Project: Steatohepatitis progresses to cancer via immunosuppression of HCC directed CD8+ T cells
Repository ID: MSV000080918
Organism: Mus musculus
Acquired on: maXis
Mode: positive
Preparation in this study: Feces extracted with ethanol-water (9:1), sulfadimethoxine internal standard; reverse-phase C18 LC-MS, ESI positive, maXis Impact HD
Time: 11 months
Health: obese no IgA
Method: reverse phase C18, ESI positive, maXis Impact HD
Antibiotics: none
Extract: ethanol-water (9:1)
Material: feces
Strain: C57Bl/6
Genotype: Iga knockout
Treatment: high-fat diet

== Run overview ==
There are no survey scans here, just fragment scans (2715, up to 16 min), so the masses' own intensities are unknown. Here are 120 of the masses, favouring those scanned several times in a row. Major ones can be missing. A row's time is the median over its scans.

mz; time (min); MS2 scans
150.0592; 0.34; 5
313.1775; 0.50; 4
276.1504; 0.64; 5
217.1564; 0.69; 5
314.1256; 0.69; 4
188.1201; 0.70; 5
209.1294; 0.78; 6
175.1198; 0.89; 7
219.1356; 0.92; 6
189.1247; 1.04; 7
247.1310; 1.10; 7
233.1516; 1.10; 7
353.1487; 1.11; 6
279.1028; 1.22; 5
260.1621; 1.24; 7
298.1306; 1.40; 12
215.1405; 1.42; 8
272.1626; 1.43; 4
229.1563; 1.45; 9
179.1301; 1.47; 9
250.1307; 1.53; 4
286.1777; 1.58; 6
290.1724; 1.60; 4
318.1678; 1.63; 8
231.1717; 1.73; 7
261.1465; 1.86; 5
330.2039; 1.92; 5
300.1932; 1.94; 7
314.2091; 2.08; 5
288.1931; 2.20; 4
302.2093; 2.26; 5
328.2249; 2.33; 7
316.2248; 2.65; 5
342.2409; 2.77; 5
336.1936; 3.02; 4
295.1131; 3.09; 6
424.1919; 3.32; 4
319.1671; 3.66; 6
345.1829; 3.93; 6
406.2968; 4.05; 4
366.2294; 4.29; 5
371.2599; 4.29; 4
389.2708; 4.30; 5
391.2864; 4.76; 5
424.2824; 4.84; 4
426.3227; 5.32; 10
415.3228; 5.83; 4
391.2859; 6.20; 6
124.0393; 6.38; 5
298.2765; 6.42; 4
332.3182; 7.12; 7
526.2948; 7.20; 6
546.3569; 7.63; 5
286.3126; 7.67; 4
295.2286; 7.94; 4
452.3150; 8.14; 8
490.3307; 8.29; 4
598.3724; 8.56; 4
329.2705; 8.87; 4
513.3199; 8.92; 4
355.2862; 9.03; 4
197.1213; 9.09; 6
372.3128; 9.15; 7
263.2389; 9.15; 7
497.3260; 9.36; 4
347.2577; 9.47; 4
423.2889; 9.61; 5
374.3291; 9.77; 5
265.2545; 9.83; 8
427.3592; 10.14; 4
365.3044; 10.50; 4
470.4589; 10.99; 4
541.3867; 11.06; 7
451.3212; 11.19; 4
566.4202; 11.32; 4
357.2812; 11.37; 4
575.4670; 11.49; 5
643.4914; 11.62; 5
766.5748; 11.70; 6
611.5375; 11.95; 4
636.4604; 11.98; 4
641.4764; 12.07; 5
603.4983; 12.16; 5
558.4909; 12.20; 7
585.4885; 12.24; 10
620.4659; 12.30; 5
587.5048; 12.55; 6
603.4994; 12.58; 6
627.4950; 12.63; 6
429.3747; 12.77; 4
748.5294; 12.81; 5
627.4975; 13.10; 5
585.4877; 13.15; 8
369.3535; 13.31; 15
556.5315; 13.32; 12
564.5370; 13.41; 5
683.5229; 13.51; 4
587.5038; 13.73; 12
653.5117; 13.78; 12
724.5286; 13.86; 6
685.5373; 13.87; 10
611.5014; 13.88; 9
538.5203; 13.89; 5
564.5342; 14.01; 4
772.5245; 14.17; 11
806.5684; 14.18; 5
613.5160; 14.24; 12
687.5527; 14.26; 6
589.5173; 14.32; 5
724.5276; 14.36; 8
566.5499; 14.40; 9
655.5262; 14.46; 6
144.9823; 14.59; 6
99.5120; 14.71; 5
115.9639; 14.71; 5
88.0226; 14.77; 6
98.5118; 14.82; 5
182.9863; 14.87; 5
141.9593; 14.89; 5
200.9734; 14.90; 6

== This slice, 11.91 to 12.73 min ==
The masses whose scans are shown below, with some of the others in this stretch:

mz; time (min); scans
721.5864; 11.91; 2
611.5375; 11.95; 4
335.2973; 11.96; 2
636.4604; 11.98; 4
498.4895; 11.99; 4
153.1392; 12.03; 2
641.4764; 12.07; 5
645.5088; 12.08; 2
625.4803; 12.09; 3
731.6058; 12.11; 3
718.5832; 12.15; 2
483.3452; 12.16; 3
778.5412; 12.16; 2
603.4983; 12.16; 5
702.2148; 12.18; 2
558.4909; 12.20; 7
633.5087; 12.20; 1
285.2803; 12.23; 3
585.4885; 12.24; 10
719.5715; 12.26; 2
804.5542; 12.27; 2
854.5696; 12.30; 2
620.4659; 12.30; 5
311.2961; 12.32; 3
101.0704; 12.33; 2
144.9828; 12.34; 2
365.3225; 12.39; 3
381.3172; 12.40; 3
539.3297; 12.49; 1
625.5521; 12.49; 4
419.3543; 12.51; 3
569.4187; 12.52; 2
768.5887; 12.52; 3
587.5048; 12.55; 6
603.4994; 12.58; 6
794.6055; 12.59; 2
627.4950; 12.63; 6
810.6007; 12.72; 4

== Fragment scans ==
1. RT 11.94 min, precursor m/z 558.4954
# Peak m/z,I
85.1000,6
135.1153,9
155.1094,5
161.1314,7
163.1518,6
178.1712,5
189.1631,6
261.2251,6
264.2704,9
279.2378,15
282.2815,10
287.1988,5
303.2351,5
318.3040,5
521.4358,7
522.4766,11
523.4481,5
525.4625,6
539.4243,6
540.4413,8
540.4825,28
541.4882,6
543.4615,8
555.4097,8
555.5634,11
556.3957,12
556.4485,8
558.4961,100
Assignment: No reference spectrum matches. No formula scored well. Neutral losses: H2O to 540.4825. Fragments with one fitting formula: 85.1000 C6H13+.

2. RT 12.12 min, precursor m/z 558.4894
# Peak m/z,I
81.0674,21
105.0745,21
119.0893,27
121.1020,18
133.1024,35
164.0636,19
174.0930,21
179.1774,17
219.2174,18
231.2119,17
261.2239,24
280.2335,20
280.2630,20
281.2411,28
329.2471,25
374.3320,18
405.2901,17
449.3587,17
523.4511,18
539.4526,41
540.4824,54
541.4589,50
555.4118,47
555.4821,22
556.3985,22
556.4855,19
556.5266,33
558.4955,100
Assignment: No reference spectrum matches. No formula scored well. Neutral losses: NH3 to 541.4589, H2O + NH3 to 523.4511. Fragments with one fitting formula: 121.1020 C9H13+.

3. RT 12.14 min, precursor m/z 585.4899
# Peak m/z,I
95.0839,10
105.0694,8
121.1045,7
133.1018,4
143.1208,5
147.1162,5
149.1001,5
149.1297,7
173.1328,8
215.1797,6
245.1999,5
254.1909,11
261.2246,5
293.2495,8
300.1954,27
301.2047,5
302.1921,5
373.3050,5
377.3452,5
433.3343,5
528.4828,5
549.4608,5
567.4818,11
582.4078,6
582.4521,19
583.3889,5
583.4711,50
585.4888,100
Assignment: Best ion formula, uncertain: C38H65O4+.

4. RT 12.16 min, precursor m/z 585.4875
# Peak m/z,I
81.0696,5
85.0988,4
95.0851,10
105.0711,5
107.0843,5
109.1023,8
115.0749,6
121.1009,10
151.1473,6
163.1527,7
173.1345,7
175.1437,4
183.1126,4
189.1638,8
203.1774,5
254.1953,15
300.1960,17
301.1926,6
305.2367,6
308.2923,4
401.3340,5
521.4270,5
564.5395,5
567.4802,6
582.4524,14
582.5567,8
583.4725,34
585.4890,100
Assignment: Ion formula C38H65O4+; adduct and structure open. This scan alone may not settle the call.

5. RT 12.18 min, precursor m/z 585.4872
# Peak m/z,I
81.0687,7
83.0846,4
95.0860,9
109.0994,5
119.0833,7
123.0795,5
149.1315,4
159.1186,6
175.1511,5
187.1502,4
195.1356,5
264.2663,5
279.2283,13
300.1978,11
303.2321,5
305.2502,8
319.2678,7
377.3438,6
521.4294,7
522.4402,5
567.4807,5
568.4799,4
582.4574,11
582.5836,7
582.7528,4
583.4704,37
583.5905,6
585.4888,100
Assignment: Ion formula C38H65O4+; adduct and structure open. This scan alone may not settle the call.

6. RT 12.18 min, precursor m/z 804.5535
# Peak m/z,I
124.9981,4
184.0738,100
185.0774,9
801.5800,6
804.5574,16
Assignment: Lipid: PC 38:7 (C46H78NO8P, [M+H]+).
Assigned peaks:
  184.0738 C5H15NO4P+
  804.5574 C46H79NO8P+ precursor

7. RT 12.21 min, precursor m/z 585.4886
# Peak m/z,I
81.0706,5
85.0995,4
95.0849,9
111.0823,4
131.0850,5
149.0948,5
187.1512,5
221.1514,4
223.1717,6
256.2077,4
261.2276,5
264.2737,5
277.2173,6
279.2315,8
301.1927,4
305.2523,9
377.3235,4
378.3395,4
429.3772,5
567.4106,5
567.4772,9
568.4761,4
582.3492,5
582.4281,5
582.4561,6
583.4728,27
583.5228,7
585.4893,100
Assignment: Best ion formula, uncertain: C38H65O4+.

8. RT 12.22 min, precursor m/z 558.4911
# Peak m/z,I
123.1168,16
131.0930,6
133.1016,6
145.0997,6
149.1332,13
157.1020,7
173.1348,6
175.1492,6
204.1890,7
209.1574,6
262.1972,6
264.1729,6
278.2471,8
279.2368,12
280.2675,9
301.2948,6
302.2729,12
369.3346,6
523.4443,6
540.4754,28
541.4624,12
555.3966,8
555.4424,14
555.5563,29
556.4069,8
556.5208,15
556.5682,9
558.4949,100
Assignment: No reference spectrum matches. No formula scored well. Neutral losses: NH3 to 541.4624, H2O to 540.4754. Fragments with one fitting formula: 157.1020 C12H13+, 149.1332 C11H17+, 133.1016 C10H13+.

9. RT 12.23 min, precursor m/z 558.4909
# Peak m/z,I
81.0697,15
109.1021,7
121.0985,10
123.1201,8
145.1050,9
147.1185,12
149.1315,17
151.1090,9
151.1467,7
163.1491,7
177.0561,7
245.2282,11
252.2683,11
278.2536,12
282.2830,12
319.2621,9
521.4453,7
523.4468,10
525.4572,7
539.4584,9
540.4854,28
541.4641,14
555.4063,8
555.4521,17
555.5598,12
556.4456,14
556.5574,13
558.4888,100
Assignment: Best ion formula, uncertain: C36H64NO3+.

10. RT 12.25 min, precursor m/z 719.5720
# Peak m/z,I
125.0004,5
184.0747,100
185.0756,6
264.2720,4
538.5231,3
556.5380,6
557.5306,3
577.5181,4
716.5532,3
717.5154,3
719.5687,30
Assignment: Likely formula C39H79N2O7P ([M+H]+, ion C39H80N2O7P+). Confidence 0.87.
Assigned peaks:
  125.0004 C2H6O4P+
  719.5687 C39H80N2O7P+ precursor

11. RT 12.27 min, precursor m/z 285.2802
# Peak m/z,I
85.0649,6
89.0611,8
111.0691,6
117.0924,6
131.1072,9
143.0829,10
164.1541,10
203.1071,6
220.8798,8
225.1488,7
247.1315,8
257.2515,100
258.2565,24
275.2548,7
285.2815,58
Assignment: Best ion formula, uncertain: C18H37O2+. This scan alone may not settle the call.

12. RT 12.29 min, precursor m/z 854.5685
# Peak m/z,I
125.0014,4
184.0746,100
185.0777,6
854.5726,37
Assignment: Lipid: PC 42:10 (C50H80NO8P, [M+H]+).

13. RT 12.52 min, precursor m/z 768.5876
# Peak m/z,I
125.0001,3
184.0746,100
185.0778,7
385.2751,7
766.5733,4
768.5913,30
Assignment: [M+H]+ of PC O-36:4, C44H82NO7P. Confidence 0.90.

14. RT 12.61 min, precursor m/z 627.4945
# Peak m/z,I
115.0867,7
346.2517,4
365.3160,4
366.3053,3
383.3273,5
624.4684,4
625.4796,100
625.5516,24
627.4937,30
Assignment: Best ion formula, uncertain: C38H68NaO5+. This ion alone may not settle the call.

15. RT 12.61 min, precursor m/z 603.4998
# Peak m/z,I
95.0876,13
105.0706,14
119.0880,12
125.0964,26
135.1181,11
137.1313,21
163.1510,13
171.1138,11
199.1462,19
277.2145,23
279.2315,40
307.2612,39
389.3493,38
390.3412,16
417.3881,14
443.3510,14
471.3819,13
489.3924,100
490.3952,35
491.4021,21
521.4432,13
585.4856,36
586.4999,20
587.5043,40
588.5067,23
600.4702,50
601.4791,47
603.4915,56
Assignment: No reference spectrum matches. No formula scored well. Neutral losses: H2O to 585.4856. Fragments with one fitting formula: 135.1181 C10H15+, 105.0706 C8H9+.

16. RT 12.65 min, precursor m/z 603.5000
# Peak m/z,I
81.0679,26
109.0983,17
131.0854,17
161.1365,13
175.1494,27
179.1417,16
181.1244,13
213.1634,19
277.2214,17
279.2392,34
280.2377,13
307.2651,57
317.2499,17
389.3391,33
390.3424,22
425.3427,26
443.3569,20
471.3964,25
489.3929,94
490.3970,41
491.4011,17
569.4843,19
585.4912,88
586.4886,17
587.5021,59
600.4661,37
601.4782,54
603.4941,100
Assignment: Best ion formula, uncertain: C38H67O5+.

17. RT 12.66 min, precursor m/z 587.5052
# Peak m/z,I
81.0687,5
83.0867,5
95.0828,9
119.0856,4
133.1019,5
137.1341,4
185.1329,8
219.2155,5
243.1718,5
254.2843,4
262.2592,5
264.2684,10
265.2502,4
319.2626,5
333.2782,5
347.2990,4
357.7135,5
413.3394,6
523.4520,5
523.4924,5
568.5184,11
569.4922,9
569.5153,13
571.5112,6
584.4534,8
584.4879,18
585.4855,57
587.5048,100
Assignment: Best ion formula, uncertain: C38H67O4+. This scan alone may not settle the call.

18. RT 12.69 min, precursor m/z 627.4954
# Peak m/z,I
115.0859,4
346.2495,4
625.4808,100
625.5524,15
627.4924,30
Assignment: Best ion formula, uncertain: C38H68NaO5+. This ion alone may not settle the call.

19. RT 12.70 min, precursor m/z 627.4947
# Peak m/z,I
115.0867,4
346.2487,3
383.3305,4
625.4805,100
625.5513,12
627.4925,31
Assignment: Best ion formula, uncertain: C38H68NaO5+. This ion alone may not settle the call.

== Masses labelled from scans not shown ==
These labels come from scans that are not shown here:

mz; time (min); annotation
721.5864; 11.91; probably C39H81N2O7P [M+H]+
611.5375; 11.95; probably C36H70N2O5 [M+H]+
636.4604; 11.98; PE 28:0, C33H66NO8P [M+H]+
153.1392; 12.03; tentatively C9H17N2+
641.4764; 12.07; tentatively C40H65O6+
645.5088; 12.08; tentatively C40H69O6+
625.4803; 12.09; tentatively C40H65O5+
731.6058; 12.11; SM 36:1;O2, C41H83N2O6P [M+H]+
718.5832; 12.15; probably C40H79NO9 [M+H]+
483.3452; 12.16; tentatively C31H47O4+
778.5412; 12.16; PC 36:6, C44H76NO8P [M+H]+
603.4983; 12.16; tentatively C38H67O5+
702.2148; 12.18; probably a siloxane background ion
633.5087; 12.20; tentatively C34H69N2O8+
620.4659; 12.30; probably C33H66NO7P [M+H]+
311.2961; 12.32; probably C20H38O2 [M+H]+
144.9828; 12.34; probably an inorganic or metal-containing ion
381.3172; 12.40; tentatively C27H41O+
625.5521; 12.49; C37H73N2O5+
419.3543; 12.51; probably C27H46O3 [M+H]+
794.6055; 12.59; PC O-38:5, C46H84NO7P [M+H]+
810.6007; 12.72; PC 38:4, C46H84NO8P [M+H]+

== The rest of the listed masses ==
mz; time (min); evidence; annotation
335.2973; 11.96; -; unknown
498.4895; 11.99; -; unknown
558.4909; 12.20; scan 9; tentatively C36H64NO3+
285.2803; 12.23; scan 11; tentatively C18H37O2+
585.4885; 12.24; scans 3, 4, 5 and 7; tentatively C38H65O4+
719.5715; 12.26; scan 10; probably C39H79N2O7P [M+H]+
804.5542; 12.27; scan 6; PC 38:7, C46H78NO8P [M+H]+
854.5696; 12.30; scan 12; PC 42:10, C50H80NO8P [M+H]+
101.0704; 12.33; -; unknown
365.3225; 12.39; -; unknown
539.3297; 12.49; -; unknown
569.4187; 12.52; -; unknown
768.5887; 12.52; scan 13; PC O-36:4, C44H82NO7P [M+H]+
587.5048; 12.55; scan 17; tentatively C38H67O4+
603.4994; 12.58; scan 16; tentatively C38H67O5+
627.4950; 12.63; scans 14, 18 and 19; tentatively C38H68NaO5+